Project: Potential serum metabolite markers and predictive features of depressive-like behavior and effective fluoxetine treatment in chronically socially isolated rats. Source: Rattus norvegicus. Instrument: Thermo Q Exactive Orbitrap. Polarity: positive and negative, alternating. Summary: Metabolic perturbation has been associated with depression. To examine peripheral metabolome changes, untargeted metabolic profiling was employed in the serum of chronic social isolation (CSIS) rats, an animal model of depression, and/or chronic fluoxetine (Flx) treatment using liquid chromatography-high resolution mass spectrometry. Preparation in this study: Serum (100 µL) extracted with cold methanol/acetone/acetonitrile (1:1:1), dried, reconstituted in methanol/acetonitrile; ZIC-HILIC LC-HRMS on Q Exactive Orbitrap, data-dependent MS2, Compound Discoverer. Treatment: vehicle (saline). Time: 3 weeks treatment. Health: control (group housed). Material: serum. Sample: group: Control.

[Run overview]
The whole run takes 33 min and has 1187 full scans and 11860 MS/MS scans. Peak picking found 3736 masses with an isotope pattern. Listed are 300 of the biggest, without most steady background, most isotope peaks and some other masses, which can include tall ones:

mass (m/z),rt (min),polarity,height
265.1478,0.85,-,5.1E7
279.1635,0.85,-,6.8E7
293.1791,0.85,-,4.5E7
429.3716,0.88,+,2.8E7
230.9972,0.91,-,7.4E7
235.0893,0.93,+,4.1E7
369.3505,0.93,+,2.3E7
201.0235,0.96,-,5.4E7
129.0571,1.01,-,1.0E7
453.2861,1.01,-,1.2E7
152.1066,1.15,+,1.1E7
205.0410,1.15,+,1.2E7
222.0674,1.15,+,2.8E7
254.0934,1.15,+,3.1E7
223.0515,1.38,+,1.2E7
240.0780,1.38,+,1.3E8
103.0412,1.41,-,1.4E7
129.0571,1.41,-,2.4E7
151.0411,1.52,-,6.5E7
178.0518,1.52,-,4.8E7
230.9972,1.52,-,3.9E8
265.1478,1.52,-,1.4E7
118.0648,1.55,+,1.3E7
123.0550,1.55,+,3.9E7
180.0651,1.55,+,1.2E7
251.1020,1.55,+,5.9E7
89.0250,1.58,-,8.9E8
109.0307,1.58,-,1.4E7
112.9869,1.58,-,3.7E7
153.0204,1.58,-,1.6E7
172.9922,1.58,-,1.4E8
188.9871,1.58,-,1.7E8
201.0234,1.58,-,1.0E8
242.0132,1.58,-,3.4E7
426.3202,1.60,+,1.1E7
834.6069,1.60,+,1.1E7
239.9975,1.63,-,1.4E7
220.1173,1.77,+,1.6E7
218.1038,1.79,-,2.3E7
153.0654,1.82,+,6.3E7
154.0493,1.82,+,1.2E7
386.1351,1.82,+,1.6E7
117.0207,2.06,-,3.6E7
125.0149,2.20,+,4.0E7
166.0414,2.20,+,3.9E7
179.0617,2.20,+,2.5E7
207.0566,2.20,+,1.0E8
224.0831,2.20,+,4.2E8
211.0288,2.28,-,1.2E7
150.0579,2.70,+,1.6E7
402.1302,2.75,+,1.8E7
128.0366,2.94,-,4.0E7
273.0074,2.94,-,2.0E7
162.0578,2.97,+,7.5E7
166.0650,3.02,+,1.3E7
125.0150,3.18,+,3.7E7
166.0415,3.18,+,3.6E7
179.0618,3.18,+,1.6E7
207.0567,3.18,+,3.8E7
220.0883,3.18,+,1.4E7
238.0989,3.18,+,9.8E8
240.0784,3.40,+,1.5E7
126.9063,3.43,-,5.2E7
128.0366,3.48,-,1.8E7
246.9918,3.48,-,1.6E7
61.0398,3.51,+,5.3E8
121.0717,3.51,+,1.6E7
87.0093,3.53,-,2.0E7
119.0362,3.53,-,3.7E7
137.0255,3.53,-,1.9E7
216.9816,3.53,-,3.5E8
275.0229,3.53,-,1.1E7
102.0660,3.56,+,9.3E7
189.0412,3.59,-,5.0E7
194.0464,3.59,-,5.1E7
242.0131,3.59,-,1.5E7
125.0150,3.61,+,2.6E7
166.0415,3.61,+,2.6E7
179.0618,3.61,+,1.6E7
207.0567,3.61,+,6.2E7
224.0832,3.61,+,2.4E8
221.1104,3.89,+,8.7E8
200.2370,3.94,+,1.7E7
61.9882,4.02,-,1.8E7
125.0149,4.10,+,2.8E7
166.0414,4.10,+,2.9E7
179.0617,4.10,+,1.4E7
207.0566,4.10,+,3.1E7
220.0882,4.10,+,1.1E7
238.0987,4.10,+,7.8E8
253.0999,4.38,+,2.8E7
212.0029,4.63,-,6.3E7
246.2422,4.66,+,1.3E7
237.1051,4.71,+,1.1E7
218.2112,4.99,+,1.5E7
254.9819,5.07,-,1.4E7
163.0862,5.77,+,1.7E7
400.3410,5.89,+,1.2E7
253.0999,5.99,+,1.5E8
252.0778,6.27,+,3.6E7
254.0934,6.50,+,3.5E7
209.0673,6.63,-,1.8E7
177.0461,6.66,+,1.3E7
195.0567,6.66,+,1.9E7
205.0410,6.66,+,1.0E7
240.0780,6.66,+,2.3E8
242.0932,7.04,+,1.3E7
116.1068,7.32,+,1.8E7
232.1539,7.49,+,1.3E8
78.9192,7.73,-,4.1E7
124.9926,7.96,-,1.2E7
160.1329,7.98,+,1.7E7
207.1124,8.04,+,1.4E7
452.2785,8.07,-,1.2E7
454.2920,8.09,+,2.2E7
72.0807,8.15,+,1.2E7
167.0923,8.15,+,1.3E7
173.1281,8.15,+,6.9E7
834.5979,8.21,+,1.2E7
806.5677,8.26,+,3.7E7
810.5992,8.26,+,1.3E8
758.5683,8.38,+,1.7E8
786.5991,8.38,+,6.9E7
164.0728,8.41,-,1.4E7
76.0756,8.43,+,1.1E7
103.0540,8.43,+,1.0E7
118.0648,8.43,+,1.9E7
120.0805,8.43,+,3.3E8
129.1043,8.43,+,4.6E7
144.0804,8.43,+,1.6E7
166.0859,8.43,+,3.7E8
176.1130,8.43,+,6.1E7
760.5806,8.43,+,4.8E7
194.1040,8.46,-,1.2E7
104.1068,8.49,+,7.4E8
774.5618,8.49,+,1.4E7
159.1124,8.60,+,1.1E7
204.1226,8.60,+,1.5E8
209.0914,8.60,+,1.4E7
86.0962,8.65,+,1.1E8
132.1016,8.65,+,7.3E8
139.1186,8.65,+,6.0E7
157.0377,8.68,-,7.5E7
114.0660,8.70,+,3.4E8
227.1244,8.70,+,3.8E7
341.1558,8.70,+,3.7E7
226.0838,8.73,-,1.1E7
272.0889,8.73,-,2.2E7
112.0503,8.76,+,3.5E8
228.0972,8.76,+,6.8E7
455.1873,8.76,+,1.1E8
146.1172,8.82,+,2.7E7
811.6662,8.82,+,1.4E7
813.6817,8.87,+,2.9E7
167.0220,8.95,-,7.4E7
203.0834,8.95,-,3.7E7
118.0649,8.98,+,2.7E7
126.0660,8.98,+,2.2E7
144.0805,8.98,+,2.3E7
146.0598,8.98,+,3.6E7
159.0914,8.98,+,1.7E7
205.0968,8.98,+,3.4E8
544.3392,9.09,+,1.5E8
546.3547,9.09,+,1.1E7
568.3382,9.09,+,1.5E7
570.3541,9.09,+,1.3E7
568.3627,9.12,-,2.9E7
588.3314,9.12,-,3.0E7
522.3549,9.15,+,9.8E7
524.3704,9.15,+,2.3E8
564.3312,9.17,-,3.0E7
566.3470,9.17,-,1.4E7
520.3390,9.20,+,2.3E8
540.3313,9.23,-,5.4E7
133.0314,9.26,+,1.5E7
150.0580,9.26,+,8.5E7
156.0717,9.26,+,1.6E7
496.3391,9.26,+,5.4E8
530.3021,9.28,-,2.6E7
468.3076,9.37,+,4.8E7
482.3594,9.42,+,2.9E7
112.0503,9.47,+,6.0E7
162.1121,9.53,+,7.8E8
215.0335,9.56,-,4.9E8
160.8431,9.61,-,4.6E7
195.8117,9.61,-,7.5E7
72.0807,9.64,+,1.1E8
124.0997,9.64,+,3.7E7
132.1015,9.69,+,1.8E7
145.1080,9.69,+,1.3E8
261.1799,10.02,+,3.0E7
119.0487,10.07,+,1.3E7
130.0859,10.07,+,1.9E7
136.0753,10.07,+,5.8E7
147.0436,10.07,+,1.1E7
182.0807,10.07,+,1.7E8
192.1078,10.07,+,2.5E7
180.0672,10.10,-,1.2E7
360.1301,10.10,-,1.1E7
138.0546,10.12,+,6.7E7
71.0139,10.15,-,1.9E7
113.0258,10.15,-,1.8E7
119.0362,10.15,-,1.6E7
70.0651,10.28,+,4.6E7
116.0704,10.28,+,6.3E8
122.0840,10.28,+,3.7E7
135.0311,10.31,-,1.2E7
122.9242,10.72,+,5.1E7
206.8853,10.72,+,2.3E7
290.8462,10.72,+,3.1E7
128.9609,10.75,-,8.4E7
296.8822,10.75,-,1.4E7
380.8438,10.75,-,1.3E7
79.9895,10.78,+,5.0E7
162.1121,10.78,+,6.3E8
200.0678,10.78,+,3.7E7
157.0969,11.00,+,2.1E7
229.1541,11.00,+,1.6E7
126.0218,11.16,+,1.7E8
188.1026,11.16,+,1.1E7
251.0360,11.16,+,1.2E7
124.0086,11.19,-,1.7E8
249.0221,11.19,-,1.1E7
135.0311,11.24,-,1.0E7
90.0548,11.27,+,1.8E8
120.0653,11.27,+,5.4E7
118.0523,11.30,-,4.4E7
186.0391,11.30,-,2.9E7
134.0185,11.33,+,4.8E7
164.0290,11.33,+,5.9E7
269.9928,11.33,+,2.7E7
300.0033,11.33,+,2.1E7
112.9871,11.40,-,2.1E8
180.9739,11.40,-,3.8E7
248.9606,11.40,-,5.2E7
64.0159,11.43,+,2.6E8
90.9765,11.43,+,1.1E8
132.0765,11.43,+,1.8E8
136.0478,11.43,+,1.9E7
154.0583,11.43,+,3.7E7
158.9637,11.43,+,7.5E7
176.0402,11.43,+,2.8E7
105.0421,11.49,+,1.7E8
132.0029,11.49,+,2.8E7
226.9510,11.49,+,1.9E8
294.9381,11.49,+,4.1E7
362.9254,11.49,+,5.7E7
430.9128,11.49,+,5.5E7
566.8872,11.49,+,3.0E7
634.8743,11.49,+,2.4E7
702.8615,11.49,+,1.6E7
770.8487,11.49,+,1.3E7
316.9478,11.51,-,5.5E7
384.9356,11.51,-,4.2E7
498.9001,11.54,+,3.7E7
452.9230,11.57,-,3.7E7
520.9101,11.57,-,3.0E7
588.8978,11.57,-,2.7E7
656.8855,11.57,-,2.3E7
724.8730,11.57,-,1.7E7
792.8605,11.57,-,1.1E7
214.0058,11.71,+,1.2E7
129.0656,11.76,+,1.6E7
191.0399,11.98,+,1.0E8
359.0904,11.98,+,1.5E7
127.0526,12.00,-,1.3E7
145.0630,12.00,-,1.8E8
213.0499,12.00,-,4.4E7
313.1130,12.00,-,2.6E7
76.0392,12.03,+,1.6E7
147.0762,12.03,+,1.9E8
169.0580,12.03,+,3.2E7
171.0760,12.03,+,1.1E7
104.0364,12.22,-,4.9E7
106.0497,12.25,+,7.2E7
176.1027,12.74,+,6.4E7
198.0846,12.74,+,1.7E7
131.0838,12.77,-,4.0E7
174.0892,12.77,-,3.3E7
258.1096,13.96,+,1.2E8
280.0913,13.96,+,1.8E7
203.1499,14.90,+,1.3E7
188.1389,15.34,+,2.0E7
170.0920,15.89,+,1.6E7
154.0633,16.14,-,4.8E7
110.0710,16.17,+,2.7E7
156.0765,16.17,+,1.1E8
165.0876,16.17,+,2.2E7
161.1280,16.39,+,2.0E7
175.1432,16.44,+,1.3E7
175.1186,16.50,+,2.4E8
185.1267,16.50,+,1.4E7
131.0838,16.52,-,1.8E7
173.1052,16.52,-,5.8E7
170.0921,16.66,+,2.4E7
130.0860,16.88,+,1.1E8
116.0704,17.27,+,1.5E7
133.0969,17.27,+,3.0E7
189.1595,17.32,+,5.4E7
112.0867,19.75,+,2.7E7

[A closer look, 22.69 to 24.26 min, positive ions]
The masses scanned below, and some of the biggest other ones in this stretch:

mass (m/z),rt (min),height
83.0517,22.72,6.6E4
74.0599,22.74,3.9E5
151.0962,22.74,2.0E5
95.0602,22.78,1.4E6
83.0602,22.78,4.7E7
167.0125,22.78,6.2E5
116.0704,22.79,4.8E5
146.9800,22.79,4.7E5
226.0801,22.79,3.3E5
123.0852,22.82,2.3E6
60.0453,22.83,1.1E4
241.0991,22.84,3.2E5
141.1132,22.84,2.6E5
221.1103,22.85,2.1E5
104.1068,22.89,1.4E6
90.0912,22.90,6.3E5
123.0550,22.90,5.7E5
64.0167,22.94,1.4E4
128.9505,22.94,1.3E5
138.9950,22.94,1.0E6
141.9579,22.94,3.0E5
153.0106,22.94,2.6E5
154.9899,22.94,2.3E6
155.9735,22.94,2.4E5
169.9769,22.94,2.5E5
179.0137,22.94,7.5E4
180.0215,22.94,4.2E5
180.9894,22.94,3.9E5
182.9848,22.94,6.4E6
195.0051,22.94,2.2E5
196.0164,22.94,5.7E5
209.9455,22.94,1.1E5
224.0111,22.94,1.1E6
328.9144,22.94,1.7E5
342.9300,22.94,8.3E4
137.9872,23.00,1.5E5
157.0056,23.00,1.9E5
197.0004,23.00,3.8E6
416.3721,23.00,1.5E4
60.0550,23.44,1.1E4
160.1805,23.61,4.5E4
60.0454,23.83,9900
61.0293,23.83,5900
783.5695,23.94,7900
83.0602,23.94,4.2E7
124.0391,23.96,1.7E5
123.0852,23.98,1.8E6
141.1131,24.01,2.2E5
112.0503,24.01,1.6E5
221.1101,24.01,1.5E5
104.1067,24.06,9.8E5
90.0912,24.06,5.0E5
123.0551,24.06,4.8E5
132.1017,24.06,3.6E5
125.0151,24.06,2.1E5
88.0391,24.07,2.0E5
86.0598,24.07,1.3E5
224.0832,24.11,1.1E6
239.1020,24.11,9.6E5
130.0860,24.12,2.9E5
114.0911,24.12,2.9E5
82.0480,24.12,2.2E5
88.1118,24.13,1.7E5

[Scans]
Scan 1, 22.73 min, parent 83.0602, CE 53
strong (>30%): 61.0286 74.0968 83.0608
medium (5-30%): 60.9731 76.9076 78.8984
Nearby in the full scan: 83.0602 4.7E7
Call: Tentative composition C4H7N2+. Much of the strong signal is not assigned to this ion.

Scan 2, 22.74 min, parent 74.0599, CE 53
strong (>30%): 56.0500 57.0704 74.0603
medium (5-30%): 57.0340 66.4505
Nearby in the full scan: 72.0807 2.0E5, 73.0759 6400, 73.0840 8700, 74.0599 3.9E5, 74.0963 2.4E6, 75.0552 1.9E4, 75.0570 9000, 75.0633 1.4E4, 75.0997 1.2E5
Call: Likely formula C3H7NO ([M+H]+, ion C3H8NO+). The spectrum may be mixed.

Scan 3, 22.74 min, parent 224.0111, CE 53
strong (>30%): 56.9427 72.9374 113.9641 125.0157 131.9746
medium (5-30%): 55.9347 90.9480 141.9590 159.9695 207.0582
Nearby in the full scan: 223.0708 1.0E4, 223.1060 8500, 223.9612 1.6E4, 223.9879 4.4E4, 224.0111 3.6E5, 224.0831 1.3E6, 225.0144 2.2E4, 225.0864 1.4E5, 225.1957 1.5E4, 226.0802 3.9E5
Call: No formula scored well. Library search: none. The spectrum may be mixed.

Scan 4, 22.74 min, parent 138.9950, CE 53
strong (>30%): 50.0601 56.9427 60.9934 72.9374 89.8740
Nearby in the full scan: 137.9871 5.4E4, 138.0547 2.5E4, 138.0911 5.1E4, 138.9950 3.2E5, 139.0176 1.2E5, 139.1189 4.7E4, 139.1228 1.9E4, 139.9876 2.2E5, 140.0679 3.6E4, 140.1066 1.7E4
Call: Reads as inorganic or metal-containing ion. Estimated probability 0.65.

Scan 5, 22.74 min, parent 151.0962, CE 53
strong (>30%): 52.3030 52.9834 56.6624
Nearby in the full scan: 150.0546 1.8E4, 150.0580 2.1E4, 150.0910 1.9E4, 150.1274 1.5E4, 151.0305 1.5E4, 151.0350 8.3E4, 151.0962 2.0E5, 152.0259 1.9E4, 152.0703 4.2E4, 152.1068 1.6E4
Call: Tentative composition C6H15O4+. This scan alone may not settle the call. Much of the strong signal is not assigned to this ion.

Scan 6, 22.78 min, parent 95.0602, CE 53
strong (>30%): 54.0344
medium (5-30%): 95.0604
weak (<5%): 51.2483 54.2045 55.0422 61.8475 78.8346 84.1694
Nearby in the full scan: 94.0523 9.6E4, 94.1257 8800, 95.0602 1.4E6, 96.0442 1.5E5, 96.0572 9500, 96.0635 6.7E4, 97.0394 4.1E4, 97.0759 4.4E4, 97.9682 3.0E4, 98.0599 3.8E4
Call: Ion formula C5H7N2+; adduct and structure open. Estimated probability 1.00.
Fragment ions:
- 54.0344 C3H4N+ (loss of C2H3N)
- 95.0604 precursor

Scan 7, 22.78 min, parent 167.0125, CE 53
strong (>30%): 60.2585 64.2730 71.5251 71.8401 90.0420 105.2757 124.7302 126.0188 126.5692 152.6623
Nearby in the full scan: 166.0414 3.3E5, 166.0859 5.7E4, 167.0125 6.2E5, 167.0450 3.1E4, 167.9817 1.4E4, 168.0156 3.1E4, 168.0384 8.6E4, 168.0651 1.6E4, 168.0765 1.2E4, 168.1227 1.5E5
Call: Reads as inorganic or metal-containing ion. This scan alone may not settle the call. Estimated probability 0.78.

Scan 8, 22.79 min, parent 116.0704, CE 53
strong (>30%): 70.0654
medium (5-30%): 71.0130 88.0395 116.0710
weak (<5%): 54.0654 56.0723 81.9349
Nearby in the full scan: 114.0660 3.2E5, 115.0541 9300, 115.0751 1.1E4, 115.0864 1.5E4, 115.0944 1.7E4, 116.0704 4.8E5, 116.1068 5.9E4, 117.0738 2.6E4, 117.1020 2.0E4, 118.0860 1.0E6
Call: [M+H]+ of C5H9NO2; best candidate, uncertain: Proline, O=C(O)C1CCCN1. Estimated probability 0.59.
Fragment ions:
- 70.0654 C4H8N+ (loss of CH2O2)
- 71.0130 C3H3O2+ (loss of C2H7N)
- 88.0395 C3H6NO2+ (loss of C2H4)
- 116.0710 precursor
Structure candidates for C5H9NO2 [M+H]+, most likely first:
- Proline, O=C(O)C1CCCN1, p=59%
- not listed, p=41%

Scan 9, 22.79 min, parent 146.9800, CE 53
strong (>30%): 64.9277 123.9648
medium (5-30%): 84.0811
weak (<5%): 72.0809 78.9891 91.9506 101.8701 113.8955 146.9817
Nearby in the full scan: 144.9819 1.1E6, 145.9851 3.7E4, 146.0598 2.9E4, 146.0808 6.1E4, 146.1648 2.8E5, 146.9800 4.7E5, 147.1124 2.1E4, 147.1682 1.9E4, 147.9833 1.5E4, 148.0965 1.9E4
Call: Reads as inorganic or metal-containing ion. Estimated probability 0.80.

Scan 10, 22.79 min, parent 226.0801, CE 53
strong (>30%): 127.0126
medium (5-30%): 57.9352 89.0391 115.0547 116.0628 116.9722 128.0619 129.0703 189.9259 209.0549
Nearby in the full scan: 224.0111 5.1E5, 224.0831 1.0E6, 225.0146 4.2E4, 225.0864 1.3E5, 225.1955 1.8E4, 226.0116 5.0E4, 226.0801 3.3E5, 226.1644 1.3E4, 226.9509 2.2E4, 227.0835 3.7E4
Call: Ion formula C12H15ClNO+; adduct and structure open. The selected precursor is its M+2 isotope peak.

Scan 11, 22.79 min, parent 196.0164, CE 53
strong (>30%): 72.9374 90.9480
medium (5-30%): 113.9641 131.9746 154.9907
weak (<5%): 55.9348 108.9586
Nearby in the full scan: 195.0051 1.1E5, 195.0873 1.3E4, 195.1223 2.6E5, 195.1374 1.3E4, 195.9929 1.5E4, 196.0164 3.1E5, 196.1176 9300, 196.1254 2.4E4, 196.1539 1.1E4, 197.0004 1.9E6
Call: Reads as inorganic or metal-containing ion. Estimated probability 0.80.

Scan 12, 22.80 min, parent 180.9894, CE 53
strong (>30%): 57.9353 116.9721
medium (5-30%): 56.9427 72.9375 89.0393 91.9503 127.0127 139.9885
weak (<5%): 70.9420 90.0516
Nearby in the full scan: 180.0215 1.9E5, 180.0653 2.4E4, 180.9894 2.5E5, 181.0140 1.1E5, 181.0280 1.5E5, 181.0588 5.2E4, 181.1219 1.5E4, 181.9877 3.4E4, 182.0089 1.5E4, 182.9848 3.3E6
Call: Reads as inorganic or metal-containing ion. Estimated probability 0.80. The spectrum may be mixed.

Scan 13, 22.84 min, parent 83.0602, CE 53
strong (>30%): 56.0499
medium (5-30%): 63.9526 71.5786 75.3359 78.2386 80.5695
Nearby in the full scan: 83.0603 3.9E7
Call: Ion formula C4H7N2+; adduct and structure open. This scan alone may not settle the call.

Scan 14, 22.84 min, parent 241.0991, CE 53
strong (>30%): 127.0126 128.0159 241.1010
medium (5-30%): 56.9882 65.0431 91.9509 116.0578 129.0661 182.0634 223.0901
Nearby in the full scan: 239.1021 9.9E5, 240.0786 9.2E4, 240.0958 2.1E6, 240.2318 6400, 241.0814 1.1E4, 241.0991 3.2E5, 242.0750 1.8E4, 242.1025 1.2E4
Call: Mass differences fit H2O to 223.0901. No formula scored well. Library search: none.

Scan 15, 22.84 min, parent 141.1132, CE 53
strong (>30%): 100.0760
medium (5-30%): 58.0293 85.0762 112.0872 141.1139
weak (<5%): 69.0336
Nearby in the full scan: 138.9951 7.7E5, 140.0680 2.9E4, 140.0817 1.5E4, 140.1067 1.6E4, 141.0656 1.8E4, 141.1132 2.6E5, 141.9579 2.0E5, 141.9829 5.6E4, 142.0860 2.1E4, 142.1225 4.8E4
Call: Tentative composition C6H13N4+. Much of the strong signal is not assigned to this ion.

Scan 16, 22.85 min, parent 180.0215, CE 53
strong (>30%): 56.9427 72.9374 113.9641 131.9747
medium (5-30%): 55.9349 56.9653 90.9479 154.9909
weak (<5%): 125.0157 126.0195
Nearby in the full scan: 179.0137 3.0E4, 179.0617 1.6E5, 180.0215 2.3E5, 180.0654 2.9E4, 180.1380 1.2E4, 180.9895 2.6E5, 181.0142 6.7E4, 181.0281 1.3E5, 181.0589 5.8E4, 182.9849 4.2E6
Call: Reads as inorganic or metal-containing ion. Estimated probability 0.80.

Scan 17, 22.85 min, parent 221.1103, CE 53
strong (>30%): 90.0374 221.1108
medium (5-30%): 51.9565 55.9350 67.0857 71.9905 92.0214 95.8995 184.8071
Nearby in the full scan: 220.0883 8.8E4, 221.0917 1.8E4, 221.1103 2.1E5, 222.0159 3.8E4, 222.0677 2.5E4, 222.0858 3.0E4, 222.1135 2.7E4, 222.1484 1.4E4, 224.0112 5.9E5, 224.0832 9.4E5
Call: [M+H]+ of C12H16N2S; best candidate, uncertain: Xylazine, Cc1cccc(C)c1NC1=NCCCS1.

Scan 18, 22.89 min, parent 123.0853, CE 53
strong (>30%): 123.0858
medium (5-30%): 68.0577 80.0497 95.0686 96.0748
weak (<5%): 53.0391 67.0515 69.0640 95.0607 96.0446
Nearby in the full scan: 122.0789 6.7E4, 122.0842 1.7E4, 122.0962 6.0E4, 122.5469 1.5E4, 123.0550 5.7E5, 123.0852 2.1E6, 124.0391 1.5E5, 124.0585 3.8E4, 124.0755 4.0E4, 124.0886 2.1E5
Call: Mass differences fit HCN to 96.0748. No formula scored well. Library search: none.

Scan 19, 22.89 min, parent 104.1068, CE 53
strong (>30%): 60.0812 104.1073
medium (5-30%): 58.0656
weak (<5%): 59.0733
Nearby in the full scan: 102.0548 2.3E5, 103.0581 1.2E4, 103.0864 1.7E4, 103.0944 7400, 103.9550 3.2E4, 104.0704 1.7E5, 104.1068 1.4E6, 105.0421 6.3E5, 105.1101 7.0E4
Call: [M]+ of C5H14NO; best candidate, uncertain: Choline, C[N+](C)(C)CCO. Estimated probability 0.67. Class: Organonitrogen compounds.
Fragment ions:
- 58.0656 C3H8N+ (loss of C2H6O)
- 60.0812 C3H10N+ (loss of C2H4O)
- 104.1073 precursor
Structure candidates for C5H14NO [M]+, most likely first:
- Choline, C[N+](C)(C)CCO, p=67%
- not listed, p=33%

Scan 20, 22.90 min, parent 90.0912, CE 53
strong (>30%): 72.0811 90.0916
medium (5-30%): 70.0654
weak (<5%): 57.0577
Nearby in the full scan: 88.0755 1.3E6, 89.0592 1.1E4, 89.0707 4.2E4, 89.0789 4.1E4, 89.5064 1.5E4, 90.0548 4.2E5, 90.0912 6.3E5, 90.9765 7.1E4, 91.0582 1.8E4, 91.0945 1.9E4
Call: Tentatively Dimethylethanolamine, CN(C)CCO or a related isomer (C4H11NO, [M+H]+). Estimated probability 0.52.
Fragment ions:
- 72.0811 C4H10N+ (loss of H2O)
- 90.0916 precursor
Structure candidates for C4H11NO [M+H]+, most likely first:
- Dimethylethanolamine, CN(C)CCO, p=45%
- not listed, p=55%

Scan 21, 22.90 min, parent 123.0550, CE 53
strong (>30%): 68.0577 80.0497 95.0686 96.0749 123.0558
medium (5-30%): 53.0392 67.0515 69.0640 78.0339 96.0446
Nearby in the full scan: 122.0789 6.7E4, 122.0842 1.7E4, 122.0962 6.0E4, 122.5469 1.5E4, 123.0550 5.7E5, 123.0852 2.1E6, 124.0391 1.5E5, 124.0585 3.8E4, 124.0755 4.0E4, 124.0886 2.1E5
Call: Ion formula C6H7N2O+; adduct and structure open. The spectrum may be mixed.

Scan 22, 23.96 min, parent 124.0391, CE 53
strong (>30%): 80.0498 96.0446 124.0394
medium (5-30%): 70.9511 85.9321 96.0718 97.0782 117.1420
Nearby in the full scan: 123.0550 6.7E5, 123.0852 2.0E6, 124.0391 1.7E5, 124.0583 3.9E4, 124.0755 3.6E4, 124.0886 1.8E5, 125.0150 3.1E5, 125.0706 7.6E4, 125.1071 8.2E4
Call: [M+H]+ of C6H5NO2; best candidate, uncertain: nicotinic acid, O=C(O)c1cccnc1. Estimated probability 0.56. Class: Pyridines and derivatives. The spectrum may be mixed.
Fragment ions:
- 80.0498 C5H6N+ (loss of CO2)
- 96.0446 C5H6NO+ (loss of CO)
- 124.0394 precursor
Structure candidates for C6H5NO2 [M+H]+, most likely first:
- nicotinic acid, O=C(O)c1cccnc1, p=56%
- Isonicotinic acid, O=C(O)c1ccncc1, p=21%
- 2-Hydroxy-4-imino-2,5-cyclohexadienone, NC1=CC(=O)C(=O)C=C1, p=4%
- not listed, p=19%

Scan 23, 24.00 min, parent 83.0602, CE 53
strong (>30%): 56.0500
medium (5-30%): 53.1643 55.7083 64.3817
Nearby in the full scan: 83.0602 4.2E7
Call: Likely formula C4H6N2 ([M+H]+, ion C4H7N2+). This scan alone may not settle the call. Estimated probability 0.71.
Fragment ions:
- 56.0500 C3H6N+ (loss of HCN)
Structure candidates for C4H6N2 [M+H]+, most likely first:
- Fomepizole, Cc1cn[nH]c1, p=37%
- 1-Methylimidazole, Cn1ccnc1, p=11%
- 4-methylimidazole, Cc1cnc[nH]1, p=5%
- not listed, p=47%

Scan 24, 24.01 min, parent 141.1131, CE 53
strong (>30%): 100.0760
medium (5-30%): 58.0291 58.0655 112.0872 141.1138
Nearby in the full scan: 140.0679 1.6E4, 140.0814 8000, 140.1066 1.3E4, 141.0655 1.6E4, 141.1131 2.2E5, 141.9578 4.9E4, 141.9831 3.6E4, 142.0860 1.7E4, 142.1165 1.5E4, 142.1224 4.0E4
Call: Tentative composition C6H13N4+. Much of the strong signal is not assigned to this ion.

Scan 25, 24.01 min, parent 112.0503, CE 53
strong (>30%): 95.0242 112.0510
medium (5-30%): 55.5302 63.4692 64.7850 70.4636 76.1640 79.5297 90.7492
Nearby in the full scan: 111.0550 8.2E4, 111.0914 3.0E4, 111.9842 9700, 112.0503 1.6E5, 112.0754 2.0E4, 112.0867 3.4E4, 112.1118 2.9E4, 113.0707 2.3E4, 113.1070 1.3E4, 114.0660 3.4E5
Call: Ion formula C4H6N3O+; adduct and structure open. This scan alone may not settle the call.

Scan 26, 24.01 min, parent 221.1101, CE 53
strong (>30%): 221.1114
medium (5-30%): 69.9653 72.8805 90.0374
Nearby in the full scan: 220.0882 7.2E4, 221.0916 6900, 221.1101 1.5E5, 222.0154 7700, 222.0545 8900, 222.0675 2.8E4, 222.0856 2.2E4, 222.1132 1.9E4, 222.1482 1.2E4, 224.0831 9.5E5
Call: Xylazine, Cc1cccc(C)c1NC1=NCCCS1; C12H16N2S, [M+H]+. No standard was run.

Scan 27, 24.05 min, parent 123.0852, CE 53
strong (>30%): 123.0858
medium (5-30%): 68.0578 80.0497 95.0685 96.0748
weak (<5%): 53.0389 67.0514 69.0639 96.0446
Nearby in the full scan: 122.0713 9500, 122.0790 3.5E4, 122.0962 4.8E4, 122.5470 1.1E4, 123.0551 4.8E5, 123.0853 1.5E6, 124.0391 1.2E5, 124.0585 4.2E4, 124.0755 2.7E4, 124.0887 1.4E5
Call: Mass differences fit HCN to 96.0748. No formula scored well. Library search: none.

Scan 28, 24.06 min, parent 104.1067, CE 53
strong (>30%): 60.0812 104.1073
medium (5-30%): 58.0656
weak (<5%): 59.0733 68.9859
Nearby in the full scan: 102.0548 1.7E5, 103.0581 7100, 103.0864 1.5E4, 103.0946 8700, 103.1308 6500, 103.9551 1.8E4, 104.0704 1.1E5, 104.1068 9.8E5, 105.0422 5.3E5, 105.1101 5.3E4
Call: [M]+ of C5H14NO; best candidate, uncertain: Choline, C[N+](C)(C)CCO. Estimated probability 0.67. Class: Organonitrogen compounds.
Fragment ions:
- 58.0656 C3H8N+ (loss of C2H6O)
- 60.0812 C3H10N+ (loss of C2H4O)
- 104.1073 precursor
Structure candidates for C5H14NO [M]+, most likely first:
- Choline, C[N+](C)(C)CCO, p=67%
- not listed, p=33%

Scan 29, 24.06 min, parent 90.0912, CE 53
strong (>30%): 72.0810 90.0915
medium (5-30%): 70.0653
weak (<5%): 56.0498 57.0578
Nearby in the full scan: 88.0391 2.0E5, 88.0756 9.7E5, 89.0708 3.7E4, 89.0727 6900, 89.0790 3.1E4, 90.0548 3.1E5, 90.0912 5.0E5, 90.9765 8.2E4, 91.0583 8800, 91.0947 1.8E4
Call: Tentatively Dimethylethanolamine, CN(C)CCO or a related isomer (C4H11NO, [M+H]+). Estimated probability 0.52.
Fragment ions:
- 72.0810 C4H10N+ (loss of H2O)
- 90.0915 precursor
Structure candidates for C4H11NO [M+H]+, most likely first:
- Dimethylethanolamine, CN(C)CCO, p=45%
- not listed, p=55%

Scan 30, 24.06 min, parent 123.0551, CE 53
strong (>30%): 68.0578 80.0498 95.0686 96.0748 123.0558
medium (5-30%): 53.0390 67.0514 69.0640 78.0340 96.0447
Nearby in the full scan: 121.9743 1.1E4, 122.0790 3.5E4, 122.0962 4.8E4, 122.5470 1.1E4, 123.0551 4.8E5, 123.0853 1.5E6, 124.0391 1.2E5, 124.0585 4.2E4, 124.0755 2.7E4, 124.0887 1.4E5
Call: Ion formula C6H7N2O+; adduct and structure open. The spectrum may be mixed.

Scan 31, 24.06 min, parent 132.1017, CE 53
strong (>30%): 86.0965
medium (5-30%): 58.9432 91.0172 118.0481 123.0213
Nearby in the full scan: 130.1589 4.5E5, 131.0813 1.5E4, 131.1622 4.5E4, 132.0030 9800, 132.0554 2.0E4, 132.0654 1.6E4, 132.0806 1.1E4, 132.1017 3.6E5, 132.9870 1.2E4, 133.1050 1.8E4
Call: Likely formula C6H13NO2 ([M+H]+, ion C6H14NO2+). Estimated probability 0.79.
Fragment ions:
- 86.0965 C5H12N+ (loss of CH2O2)
Structure candidates for C6H13NO2 [M+H]+, most likely first:
- Isoleucine, CCC(C)C(N)C(=O)O, p=27%
- Leucine, CC(C)CC(N)C(=O)O, p=5%
- not listed, p=68%

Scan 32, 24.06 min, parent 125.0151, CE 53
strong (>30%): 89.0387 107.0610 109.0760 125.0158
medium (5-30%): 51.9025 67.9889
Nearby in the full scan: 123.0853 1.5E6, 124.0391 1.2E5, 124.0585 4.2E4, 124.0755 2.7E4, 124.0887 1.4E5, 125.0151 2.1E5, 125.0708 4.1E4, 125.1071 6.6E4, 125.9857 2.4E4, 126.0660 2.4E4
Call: Tentative composition C7H6Cl+. This scan alone may not settle the call.

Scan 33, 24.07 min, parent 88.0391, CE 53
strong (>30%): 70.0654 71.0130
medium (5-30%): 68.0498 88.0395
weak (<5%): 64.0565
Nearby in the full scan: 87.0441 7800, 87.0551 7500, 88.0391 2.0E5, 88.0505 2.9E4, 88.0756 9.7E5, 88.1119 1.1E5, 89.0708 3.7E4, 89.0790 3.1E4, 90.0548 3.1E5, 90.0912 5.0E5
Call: Ion formula C3H6NO2+; adduct and structure open. The spectrum may be mixed.

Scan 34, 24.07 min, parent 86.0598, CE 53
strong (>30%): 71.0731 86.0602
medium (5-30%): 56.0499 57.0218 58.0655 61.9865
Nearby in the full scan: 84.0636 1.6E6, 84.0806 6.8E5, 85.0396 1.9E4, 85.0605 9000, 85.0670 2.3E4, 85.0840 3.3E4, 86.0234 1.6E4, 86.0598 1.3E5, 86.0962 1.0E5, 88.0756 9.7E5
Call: Likely formula C4H7NO ([M+H]+, ion C4H8NO+). Estimated probability 0.72.
Fragment ions:
- 56.0499 C3H6N+ (loss of CH2O)
- 58.0655 C3H8N+ (loss of CO)
- 86.0602 precursor
Structure candidates for C4H7NO [M+H]+, most likely first:
- 2-(methylamino)cyclopropan-1-one, CNC1CC1=O, p=13%
- 5-oxa-1-azaspiro[2.3]hexane, C1NC12COC2, p=6%
- 2-methylazetidin-3-one, CC1NCC1=O, p=4%
- 2-Methyl-2-oxazoline, CC1=NCCO1, p=4%
- 2-(aziridin-1-yl)acetaldehyde, O=CCN1CC1, p=4%
- not listed, p=69%

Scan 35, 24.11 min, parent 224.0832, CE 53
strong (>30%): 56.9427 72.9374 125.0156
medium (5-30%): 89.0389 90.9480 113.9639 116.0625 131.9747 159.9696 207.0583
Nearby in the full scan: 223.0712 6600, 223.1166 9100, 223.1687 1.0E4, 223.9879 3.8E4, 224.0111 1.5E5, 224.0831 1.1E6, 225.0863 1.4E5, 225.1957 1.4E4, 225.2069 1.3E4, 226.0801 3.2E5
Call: Ion formula C12H15ClNO+; adduct and structure open. Much of the strong signal is not assigned to this ion.

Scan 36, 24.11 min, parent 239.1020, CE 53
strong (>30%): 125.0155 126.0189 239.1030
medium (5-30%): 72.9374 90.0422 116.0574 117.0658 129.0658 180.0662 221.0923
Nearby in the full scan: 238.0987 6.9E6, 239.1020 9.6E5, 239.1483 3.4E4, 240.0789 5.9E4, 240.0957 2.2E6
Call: Ion formula C13H17ClNO+; adduct and structure open. The selected precursor is its M+1 isotope peak.

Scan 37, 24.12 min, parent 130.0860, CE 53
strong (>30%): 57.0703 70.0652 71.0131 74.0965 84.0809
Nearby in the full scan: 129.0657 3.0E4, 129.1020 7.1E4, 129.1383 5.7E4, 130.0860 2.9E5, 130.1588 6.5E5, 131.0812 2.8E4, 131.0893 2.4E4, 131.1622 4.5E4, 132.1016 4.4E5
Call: Likely formula C6H11NO2 ([M+H]+, ion C6H12NO2+). Estimated probability 0.71. The spectrum may be mixed.
Fragment ions:
- 57.0703 C4H9+ (loss of C2H3NO2)
- 70.0652 C4H8N+ (loss of C2H4O2)
- 71.0131 C3H3O2+ (loss of C3H9N)
- 74.0965 C4H12N+ (loss of C2O2)
- 84.0809 C5H10N+ (loss of CH2O2)
Structure candidates for C6H11NO2 [M+H]+, most likely first:
- Pipecolic acid, O=C(O)C1CCCCN1, p=34%
- not listed, p=66%

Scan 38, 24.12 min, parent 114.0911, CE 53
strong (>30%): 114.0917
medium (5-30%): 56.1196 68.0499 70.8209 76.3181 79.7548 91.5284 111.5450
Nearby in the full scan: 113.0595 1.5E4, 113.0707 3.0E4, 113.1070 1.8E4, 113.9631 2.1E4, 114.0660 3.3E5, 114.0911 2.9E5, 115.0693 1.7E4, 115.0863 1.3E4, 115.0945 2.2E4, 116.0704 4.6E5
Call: Ion formula C6H12NO+; adduct and structure open. This scan alone may not settle the call. The spectrum may be mixed.

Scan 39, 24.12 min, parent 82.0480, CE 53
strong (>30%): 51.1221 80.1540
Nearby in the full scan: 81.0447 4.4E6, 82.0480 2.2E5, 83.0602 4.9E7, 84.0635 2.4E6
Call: Ion formula C4H5N2+; adduct and structure open. The selected precursor is its M+1 isotope peak.

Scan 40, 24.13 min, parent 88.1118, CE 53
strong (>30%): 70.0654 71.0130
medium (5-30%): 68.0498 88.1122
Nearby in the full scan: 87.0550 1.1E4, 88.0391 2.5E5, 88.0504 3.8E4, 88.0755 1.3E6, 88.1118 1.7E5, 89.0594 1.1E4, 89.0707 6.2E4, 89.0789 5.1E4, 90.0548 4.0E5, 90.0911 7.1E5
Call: Ion formula C5H14N+; adduct and structure open. The spectrum may be mixed.

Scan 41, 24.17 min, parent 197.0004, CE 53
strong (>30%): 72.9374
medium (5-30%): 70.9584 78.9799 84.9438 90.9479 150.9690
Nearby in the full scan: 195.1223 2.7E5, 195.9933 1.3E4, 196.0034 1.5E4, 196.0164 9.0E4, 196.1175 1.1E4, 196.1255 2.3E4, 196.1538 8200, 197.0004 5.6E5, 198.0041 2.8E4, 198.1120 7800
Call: Reads as inorganic or metal-containing ion. Estimated probability 0.80.

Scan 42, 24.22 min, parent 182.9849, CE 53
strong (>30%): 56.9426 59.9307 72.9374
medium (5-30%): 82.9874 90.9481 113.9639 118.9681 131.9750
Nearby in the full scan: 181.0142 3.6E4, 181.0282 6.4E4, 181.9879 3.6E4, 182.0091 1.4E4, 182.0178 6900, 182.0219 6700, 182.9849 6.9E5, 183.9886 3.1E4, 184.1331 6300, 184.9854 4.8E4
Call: Reads as inorganic or metal-containing ion. Estimated probability 0.80.

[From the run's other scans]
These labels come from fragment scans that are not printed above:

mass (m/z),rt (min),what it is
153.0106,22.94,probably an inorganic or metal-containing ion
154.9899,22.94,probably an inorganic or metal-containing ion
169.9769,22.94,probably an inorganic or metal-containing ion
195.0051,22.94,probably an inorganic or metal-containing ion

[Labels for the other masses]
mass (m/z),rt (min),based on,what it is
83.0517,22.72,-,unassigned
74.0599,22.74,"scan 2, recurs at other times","probably C3H7NO [M+H]+ (the spectrum may be mixed) (perhaps background, or a peak's tail)"
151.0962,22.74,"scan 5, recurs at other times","tentatively C6H15O4+ (the spectrum may be mixed) (perhaps background, or a peak's tail)"
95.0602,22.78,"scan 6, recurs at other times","C5H7N2+ (perhaps background, or a peak's tail)"
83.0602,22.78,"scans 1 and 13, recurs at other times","tentatively C4H7N2+ (the spectrum may be mixed) (perhaps background, or a peak's tail)"
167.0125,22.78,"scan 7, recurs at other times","probably an inorganic or metal-containing ion (perhaps background, or a peak's tail)"
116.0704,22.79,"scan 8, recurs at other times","tentatively Proline, C5H9NO2 [M+H]+ (perhaps background, or a peak's tail)"
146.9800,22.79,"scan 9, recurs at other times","probably an inorganic or metal-containing ion (perhaps background, or a peak's tail)"
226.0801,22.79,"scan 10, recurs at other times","perhaps an isotope peak of C12H15ClNO+ (perhaps background, or a peak's tail)"
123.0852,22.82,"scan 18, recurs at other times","unassigned (perhaps background, or a peak's tail)"
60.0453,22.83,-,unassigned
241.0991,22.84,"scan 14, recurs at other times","unassigned (perhaps background, or a peak's tail)"
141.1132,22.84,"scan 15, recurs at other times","tentatively C6H13N4+ (the spectrum may be mixed) (perhaps background, or a peak's tail)"
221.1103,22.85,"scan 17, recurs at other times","tentatively Xylazine, C12H16N2S [M+H]+ (perhaps background, or a peak's tail)"
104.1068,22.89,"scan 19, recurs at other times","tentatively Choline, C5H14NO [M]+ (perhaps background, or a peak's tail)"
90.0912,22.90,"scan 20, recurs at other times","tentatively Dimethylethanolamine or an isomer, C4H11NO [M+H]+ (perhaps background, or a peak's tail)"
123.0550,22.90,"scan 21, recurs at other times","probably C6H7N2O+ (the spectrum may be mixed) (perhaps background, or a peak's tail)"
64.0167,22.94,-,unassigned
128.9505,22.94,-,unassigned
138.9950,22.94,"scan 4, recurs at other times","probably an inorganic or metal-containing ion (perhaps background, or a peak's tail)"
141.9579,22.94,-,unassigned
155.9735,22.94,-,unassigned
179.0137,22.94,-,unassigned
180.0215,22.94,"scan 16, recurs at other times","probably an inorganic or metal-containing ion (perhaps background, or a peak's tail)"
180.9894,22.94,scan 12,probably an inorganic or metal-containing ion
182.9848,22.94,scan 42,probably an inorganic or metal-containing ion
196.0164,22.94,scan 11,probably an inorganic or metal-containing ion
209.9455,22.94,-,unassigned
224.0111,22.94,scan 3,unassigned
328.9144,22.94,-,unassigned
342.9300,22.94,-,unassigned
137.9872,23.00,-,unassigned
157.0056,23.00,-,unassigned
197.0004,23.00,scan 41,probably an inorganic or metal-containing ion
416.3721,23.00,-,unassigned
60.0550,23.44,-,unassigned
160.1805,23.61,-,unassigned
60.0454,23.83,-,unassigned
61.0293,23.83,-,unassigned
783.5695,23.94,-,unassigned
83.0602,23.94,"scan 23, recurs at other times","probably C4H6N2 [M+H]+ (perhaps background, or a peak's tail)"
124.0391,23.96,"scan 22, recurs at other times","tentatively nicotinic acid, C6H5NO2 [M+H]+ (the spectrum may be mixed) (perhaps background, or a peak's tail)"
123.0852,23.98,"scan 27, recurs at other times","unassigned (perhaps background, or a peak's tail)"
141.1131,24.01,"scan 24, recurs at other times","tentatively C6H13N4+ (the spectrum may be mixed) (perhaps background, or a peak's tail)"
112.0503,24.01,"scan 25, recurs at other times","probably C4H6N3O+ (perhaps background, or a peak's tail)"
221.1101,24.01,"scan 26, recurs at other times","likely Xylazine, C12H16N2S [M+H]+ (perhaps background, or a peak's tail)"
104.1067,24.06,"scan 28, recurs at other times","tentatively Choline, C5H14NO [M]+ (perhaps background, or a peak's tail)"
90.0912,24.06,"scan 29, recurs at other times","tentatively Dimethylethanolamine or an isomer, C4H11NO [M+H]+ (perhaps background, or a peak's tail)"
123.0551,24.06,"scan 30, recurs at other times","probably C6H7N2O+ (the spectrum may be mixed) (perhaps background, or a peak's tail)"
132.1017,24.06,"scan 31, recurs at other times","probably C6H13NO2 [M+H]+ (perhaps background, or a peak's tail)"
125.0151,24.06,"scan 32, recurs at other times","tentatively C7H6Cl+ (perhaps background, or a peak's tail)"
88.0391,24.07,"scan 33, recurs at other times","probably C3H6NO2+ (the spectrum may be mixed) (perhaps background, or a peak's tail)"
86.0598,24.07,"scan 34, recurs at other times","probably C4H7NO [M+H]+ (perhaps background, or a peak's tail)"
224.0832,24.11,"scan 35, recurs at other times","probably C12H15ClNO+ (the spectrum may be mixed) (perhaps background, or a peak's tail)"
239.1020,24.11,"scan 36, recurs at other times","perhaps an isotope peak of C13H17ClNO+ (perhaps background, or a peak's tail)"
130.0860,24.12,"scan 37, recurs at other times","probably C6H11NO2 [M+H]+ (the spectrum may be mixed) (perhaps background, or a peak's tail)"
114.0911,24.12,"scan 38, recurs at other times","probably C6H12NO+ (the spectrum may be mixed) (perhaps background, or a peak's tail)"
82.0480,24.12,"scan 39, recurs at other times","perhaps an isotope peak of C4H5N2+ (perhaps background, or a peak's tail)"
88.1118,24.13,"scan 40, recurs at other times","probably C5H14N+ (the spectrum may be mixed) (perhaps background, or a peak's tail)"